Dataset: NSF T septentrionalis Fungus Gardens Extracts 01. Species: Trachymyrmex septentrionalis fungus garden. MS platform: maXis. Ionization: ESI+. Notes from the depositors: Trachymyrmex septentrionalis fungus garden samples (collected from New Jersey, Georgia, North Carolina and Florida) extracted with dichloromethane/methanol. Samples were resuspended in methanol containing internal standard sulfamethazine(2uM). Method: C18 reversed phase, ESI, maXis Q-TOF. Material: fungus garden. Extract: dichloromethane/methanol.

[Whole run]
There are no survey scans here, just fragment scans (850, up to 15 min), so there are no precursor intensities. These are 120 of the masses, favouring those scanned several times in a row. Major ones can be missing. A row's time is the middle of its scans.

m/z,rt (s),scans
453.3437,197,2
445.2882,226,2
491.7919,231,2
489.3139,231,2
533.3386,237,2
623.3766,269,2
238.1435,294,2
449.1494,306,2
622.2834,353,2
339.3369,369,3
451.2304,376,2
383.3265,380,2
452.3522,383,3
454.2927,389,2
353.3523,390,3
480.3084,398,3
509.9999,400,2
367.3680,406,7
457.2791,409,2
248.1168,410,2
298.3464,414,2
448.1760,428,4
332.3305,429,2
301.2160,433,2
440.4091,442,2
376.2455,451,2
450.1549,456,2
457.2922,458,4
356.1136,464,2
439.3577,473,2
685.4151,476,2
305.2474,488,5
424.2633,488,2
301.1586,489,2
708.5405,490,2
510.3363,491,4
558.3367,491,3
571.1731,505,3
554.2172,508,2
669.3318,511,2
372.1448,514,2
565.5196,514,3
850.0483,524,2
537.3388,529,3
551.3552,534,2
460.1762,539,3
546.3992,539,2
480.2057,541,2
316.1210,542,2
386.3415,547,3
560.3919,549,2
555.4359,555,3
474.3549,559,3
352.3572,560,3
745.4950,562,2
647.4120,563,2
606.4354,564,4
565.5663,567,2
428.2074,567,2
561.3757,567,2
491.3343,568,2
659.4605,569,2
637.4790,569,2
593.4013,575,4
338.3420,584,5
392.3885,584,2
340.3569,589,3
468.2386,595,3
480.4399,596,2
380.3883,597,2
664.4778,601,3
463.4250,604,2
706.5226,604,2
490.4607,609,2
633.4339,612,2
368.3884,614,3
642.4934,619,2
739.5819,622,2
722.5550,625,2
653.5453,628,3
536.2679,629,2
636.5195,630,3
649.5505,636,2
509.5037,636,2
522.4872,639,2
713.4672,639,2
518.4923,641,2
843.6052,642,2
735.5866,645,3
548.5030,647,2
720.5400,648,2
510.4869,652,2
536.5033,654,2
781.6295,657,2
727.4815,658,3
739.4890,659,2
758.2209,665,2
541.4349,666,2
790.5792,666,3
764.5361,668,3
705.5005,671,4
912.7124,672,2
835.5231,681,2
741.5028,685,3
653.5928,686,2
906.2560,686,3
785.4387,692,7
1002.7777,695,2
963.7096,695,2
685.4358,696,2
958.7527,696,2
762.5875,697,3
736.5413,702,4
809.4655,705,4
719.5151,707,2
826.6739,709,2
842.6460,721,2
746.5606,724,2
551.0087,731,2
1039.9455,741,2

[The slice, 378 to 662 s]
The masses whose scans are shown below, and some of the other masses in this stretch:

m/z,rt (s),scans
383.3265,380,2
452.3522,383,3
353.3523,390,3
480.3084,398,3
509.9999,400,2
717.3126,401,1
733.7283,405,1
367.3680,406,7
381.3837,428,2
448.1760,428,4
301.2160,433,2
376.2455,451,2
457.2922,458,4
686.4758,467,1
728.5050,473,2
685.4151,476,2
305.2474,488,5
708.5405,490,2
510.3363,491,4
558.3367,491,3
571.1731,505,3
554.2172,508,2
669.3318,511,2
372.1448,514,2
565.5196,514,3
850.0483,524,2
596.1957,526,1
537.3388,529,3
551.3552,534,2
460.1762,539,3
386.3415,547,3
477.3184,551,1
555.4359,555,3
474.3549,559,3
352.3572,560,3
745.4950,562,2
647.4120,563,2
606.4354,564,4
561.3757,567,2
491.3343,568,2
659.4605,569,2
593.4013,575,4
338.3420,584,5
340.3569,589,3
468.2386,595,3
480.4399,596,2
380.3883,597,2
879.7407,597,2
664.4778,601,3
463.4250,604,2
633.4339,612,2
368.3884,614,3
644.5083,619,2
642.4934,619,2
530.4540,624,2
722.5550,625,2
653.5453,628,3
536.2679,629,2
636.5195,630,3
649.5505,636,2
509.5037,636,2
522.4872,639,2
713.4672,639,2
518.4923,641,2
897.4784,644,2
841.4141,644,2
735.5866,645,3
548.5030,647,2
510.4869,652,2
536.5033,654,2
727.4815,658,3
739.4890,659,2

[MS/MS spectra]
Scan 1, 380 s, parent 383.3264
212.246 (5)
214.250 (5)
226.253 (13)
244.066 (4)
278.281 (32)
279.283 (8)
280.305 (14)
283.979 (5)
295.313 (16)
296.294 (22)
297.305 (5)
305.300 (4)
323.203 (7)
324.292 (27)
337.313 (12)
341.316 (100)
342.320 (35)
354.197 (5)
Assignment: Best ion formula, uncertain: C22H43N2O3+. This scan alone may not settle the call.

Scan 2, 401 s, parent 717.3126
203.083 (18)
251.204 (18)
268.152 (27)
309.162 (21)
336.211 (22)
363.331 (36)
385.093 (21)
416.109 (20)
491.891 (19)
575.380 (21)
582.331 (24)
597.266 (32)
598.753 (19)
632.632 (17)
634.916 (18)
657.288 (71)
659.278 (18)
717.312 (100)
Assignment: Best ion formula, uncertain: C35H50NaO14+. This scan alone may not settle the call.

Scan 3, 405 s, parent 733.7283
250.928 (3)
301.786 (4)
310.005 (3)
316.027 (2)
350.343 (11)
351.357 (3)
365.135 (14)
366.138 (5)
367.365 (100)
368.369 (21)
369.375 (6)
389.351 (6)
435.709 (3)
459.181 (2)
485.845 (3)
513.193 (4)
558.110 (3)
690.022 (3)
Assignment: Best ion formula, uncertain: C46H93N4O2+. This ion alone may not settle the call.

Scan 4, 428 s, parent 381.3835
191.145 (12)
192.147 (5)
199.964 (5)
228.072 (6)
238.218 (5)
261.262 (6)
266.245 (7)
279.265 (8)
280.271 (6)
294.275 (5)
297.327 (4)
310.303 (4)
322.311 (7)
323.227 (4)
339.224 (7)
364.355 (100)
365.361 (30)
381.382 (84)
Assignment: C24H49N2O+; most likely C24H48N2O as [M+H]+. No structure assigned. This scan alone may not settle the call.
Annotated peaks: m/z 297.327 C19H41N2+; m/z 322.311 C21H40NO+; m/z 364.355 C24H46NO+; m/z 381.382 C24H49N2O+ (precursor)

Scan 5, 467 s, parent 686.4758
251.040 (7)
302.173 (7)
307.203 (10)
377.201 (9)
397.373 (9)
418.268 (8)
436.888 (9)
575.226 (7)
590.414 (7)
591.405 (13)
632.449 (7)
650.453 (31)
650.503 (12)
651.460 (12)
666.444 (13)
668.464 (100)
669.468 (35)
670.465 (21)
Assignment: Losses from the precursor: H2O to 668.464, 2 H2O to 650.453. Candidate ion formulas, none certain: C35H70NNaO8P+, score 0.38. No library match.

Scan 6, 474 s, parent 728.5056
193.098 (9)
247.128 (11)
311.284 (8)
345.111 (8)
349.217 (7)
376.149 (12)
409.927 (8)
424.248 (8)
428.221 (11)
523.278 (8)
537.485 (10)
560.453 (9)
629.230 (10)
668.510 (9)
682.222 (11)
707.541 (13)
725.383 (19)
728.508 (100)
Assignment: Best ion formula, uncertain: C41H71NNaO8+. This ion alone may not settle the call.

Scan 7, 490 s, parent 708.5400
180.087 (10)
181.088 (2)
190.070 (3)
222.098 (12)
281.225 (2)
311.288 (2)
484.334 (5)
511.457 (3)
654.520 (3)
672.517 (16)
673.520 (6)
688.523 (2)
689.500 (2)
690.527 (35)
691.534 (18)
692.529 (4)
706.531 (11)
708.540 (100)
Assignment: [M+H]+ of C41H73NO8; probably Bacteriohopanetetrol carbapseudopentose ether, CC(CCC(O)C(O)C(O)COC1C(N)C(O)C(O)C1(O)CO)C1CCC2(C)C1CCC1(C)C2CCC2C3(C)CCCC(C)(C)C3CCC21C or a near isomer.
Annotated peaks: m/z 180.087 C6H14NO5+; m/z 190.070 C7H12NO5+; m/z 281.225 C21H29+; m/z 672.517 C41H70NO6+; m/z 690.527 C41H72NO7+; m/z 708.540 C41H74NO8+ (precursor)
Structure candidates for C41H73NO8 [M+H]+, most likely first: Bacteriohopanetetrol carbapseudopentose ether, CC(CCC(O)C(O)C(O)COC1C(N)C(O)C(O)C1(O)CO)C1CCC2(C)C1CCC1(C)C2CCC2C3(C)CCCC(C)(C)C3CCC21C: 43%; Bacteriohopanetetrol glucosamine, CC(CCC(O)C(O)C(O)COC1OC(CO)C(O)C(O)C1N)C1CCC2(C)C1CCC1(C)C2CCC2C3(C)CCCC(C)(C)C3CCC21C: 12%; something else: 45%

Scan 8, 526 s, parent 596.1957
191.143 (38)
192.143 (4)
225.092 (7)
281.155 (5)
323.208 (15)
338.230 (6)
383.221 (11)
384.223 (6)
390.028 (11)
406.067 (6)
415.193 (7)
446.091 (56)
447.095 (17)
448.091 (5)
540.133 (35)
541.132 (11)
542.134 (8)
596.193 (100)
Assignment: Losses from the precursor: C4H8 to 540.133. No formula scored well. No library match.

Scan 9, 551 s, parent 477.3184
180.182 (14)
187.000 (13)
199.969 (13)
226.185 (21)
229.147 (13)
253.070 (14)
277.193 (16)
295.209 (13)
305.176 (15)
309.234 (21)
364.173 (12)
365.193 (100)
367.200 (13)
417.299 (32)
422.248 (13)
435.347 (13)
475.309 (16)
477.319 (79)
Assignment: Best ion formula, uncertain: C26H46NaO6+.

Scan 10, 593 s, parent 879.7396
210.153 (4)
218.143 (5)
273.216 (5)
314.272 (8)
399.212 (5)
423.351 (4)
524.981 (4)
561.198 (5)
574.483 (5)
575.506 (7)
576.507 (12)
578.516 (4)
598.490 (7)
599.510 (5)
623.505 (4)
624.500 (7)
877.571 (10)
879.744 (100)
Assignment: Best ion formula, uncertain: C55H100NaO6+.

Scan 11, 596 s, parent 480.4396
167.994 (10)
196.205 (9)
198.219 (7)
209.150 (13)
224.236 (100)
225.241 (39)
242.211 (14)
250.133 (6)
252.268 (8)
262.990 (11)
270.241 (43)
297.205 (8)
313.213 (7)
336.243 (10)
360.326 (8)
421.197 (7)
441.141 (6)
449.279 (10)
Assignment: Best ion formula, uncertain: C30H58NO3+. This scan alone may not settle the call.

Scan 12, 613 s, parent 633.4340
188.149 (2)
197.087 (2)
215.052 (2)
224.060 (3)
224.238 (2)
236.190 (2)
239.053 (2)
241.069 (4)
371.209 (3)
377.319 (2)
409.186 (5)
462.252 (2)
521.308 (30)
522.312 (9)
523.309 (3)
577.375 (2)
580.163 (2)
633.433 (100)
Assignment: Best ion formula, uncertain: C35H62NaO8+.
Annotated peaks: m/z 215.052 C7H12NaO6+; m/z 239.053 C9H12NaO6+; m/z 241.069 C11H13O6+; m/z 521.308 C27H46NaO8+; m/z 633.433 C35H62NaO8+ (precursor)

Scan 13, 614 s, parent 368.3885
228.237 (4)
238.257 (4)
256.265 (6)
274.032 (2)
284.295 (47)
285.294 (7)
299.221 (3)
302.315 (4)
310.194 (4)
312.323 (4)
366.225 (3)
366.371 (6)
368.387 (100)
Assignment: C24H50NO+; most likely C24H49NO as [M+H]+. No structure assigned. Likely class: Fatty Acyls. This scan alone may not settle the call.
Annotated peaks: m/z 284.295 C18H38NO+; m/z 368.387 C24H50NO+ (precursor)

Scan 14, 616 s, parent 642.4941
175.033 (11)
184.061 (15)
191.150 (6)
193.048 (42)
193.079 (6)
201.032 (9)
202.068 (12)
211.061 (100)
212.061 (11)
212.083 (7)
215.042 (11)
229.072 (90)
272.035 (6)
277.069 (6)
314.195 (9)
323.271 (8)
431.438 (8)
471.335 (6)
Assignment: Best ion formula, uncertain: C36H68NO8+. This spectrum alone may not be enough to confirm it.

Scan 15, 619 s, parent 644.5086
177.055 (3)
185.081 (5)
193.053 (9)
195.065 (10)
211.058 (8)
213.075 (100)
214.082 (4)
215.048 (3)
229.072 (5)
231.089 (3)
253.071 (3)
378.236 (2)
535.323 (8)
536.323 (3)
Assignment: Best ion formula, uncertain: C36H70NO8+. This scan alone may not settle the call.
Annotated peaks: m/z 185.081 C9H13O4+; m/z 195.065 C10H11O4+; m/z 213.075 C10H13O5+

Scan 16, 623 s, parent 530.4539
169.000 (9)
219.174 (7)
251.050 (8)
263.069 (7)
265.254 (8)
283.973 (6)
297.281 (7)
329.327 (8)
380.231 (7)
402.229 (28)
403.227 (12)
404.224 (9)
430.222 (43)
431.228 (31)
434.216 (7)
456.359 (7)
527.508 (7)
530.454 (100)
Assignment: Best ion formula, uncertain: C32H61NNaO3+. This ion alone may not settle the call. Some main peaks are unassigned, so the spectrum may be mixed.

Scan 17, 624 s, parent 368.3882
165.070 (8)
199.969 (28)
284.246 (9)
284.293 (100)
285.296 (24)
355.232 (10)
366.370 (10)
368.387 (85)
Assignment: C24H50NO+; most likely C24H49NO as [M+H]+. No structure assigned. Likely class: Fatty Acyls. This scan alone may not settle the call.
Annotated peaks: m/z 284.293 C18H38NO+; m/z 368.387 C24H50NO+ (precursor)

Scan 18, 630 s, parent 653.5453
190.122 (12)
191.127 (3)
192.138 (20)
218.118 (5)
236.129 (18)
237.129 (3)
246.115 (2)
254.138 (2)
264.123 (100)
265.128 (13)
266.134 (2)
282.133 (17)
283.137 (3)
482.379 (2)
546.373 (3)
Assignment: Best ion formula, uncertain: C38H73N2O6+. This ion alone may not settle the call.
Annotated peaks: m/z 190.122 C12H16NO+; m/z 192.138 C12H18NO+; m/z 218.118 C13H16NO2+; m/z 236.129 C13H18NO3+; m/z 264.123 C14H18NO4+; m/z 282.133 C14H20NO5+

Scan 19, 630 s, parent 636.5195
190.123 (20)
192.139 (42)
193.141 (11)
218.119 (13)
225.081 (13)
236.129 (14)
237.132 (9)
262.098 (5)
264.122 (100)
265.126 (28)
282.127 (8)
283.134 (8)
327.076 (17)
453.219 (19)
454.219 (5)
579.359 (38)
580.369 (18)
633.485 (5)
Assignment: Best ion formula, uncertain: C38H70NO6+. This scan alone may not settle the call.
Annotated peaks: m/z 190.123 C12H16NO+; m/z 192.139 C12H18NO+; m/z 236.129 C13H18NO3+; m/z 237.132 C10H21O6+; m/z 264.122 C14H18NO4+; m/z 283.134 C18H19O3+

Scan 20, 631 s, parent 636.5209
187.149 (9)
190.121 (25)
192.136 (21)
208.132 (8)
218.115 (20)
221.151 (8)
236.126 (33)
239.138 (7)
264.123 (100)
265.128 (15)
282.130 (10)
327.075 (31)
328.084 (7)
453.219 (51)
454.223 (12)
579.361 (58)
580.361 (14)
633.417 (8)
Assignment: Best ion formula, uncertain: C38H70NO6+. This scan alone may not settle the call.

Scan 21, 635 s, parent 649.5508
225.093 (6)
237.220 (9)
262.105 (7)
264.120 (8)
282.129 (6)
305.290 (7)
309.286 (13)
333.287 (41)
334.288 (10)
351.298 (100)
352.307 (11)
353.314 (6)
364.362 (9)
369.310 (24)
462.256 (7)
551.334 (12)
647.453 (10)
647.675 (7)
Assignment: Best ion formula, uncertain: C39H73N2O5+.

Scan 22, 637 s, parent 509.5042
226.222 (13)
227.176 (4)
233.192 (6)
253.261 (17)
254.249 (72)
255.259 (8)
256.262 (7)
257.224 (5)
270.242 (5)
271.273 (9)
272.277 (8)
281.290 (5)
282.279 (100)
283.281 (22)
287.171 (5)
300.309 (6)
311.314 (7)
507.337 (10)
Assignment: Ion formula C32H65N2O2+; adduct and structure open. This scan alone may not settle the call.

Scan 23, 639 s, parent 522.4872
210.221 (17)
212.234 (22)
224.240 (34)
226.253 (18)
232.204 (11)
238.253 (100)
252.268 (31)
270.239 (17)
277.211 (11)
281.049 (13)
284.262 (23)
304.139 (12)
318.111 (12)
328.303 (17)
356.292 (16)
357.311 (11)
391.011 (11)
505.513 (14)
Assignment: A weak lead: Cer 33:2;O2, C33H63NO3, [M+H]+.

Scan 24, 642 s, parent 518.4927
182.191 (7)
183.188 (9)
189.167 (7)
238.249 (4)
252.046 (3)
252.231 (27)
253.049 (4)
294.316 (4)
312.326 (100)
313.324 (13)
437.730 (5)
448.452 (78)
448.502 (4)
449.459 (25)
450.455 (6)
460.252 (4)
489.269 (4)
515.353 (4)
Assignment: Best ion formula, uncertain: C34H64NO2+. This scan alone may not settle the call.
Annotated peaks: m/z 182.191 C12H24N+; m/z 252.231 C16H30NO+; m/z 312.326 C20H42NO+; m/z 448.452 C30H58NO+

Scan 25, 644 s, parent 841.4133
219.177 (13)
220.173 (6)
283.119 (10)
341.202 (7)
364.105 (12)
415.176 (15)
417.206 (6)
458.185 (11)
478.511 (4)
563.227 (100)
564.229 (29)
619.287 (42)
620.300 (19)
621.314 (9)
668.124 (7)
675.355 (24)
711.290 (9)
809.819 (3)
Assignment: [M+H]+ of C49H60O12; best candidate, uncertain: CC(C)(C)c1cc(CCC(=O)OCC(COC(=O)CCc2ccc(O)cc2)(COC(=O)CCc2ccc(O)cc2)COC(=O)CCc2ccc(O)cc2)cc(C(C)(C)C)c1O. Likely class: Carboxylic acids and derivatives. This scan alone may not settle the call.
Annotated peaks: m/z 415.176 C23H27O7+; m/z 417.206 C27H29O4+; m/z 458.185 C32H26O3+•; m/z 563.227 C32H35O9+; m/z 619.287 C36H43O9+; m/z 675.355 C40H51O9+
Structure candidates for C49H60O12 [M+H]+, most likely first: CC(C)(C)c1cc(CCC(=O)OCC(COC(=O)CCc2ccc(O)cc2)(COC(=O)CCc2ccc(O)cc2)COC(=O)CCc2ccc(O)cc2)cc(C(C)(C)C)c1O: 58%; something else: 42%

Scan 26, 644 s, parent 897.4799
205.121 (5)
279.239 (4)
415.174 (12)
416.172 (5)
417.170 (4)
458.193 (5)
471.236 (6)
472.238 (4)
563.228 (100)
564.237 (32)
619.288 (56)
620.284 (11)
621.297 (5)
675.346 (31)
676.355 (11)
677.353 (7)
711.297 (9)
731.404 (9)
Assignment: Best ion formula, uncertain: C53H69O12+.
Annotated peaks: m/z 415.174 C23H27O7+; m/z 417.170 C26H25O5+; m/z 471.236 C27H35O7+; m/z 563.228 C32H35O9+; m/z 564.237 C32H36O9+•; m/z 619.288 C36H43O9+; m/z 620.284 C32H44O12+•
Structure candidates for C53H68O12 [M+H]+, most likely first: CC(C)(C)c1cc(CCC(=O)OCC(COC(=O)CCc2ccc(O)cc2)(COC(=O)CCc2ccc(O)cc2)COC(=O)CCc2cc(C(C)(C)C)c(O)c(C(C)(C)C)c2)ccc1O (in silico): 14%; something else: 86%

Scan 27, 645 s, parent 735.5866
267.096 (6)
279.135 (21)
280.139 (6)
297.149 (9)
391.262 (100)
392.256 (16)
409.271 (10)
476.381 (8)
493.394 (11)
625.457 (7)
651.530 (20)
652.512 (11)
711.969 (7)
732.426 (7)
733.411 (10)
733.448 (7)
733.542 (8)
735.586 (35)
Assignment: Best ion formula, uncertain: C43H79N2O7+.
Annotated peaks: m/z 279.135 C14H19N2O4+; m/z 297.149 C19H21O3+; m/z 391.262 C27H35O2+; m/z 392.256 C26H34NO2+; m/z 651.530 C38H71N2O6+; m/z 652.512 C38H70NO7+; m/z 735.586 C43H79N2O7+ (precursor)

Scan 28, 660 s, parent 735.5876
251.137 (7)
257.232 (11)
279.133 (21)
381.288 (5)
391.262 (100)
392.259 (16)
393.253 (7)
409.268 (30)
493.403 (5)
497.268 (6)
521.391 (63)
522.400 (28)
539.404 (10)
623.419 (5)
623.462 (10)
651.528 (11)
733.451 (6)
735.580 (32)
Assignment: Best ion formula, uncertain: C43H79N2O7+.
Annotated peaks: m/z 279.133 C14H19N2O4+; m/z 381.288 C25H37N2O+; m/z 391.262 C27H35O2+; m/z 392.259 C26H34NO2+; m/z 393.253 C25H33N2O2+; m/z 409.268 C22H37N2O5+; m/z 522.400 C30H54N2O5+•; m/z 539.404 C30H55N2O6+; m/z 623.462 C35H63N2O7+; m/z 651.528 C38H71N2O6+; m/z 735.580 C43H79N2O7+ (precursor)

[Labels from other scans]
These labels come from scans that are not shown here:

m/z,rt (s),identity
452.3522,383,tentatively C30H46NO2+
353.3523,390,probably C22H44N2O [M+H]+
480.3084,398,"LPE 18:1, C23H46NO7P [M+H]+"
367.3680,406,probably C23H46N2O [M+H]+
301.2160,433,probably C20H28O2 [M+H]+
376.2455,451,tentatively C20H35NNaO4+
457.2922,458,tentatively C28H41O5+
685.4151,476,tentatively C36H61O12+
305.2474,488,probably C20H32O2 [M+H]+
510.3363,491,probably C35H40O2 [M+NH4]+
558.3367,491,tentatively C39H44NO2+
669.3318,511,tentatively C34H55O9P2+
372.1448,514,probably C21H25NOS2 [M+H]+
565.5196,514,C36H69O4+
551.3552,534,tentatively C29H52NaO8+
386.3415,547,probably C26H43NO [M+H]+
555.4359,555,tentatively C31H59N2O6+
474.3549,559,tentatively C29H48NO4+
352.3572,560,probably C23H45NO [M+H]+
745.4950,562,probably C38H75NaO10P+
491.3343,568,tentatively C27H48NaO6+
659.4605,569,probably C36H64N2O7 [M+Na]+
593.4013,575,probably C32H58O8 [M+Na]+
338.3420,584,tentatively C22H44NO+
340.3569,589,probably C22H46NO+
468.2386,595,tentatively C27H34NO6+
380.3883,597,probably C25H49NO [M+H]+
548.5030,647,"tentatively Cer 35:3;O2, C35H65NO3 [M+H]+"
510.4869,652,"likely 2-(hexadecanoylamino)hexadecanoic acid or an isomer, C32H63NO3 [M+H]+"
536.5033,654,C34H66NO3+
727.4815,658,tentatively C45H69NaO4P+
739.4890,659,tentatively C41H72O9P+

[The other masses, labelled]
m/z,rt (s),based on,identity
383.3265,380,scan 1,tentatively C22H43N2O3+
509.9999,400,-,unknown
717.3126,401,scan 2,tentatively C35H50NaO14+
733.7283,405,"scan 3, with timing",probably [2M+H]+ of the molecule that gives 367.3680 (C23H46N2O)
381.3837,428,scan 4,probably C24H48N2O [M+H]+
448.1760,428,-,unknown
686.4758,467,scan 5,unknown
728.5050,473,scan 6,tentatively C41H71NNaO8+
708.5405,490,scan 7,"likely Bacteriohopanetetrol carbapseudopentose ether or an isomer, C41H73NO8 [M+H]+"
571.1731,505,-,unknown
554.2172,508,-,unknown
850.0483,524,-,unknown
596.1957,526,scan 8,unknown
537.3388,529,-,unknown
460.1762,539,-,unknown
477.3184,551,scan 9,tentatively C26H46NaO6+
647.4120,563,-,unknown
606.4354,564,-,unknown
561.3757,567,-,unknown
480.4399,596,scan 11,tentatively C30H58NO3+
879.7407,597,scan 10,tentatively C55H100NaO6+
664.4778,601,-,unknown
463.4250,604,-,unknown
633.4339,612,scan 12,tentatively C35H62NaO8+
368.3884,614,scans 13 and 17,probably C24H49NO [M+H]+
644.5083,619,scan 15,tentatively C36H70NO8+
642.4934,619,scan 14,tentatively C36H68NO8+
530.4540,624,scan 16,tentatively C32H61NNaO3+ (the spectrum may be mixed)
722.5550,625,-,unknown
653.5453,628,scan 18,tentatively C38H73N2O6+
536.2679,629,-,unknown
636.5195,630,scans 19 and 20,tentatively C38H70NO6+
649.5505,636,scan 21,tentatively C39H73N2O5+
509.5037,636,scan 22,probably C32H65N2O2+
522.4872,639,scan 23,"tentatively Cer 33:2;O2, C33H63NO3 [M+H]+"
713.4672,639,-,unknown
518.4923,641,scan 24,tentatively C34H64NO2+
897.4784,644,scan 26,tentatively C53H69O12+
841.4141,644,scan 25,"tentatively CC(C)(C)c1cc(CCC(=O)OCC(COC(=O)CCc2ccc(O)cc2)(COC(=O)CCc2ccc(O)cc2)COC(=O)CCc2ccc(O)cc2)cc(C(C)(C)C)c1O, C49H60O12 [M+H]+, usually a lab contaminant"
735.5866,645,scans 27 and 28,tentatively C43H79N2O7+

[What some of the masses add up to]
- At 406 s, 2 masses probably come from one molecule, C23H46N2O: 367.3680 [M+H]+ and 733.7283 [2M+H]+.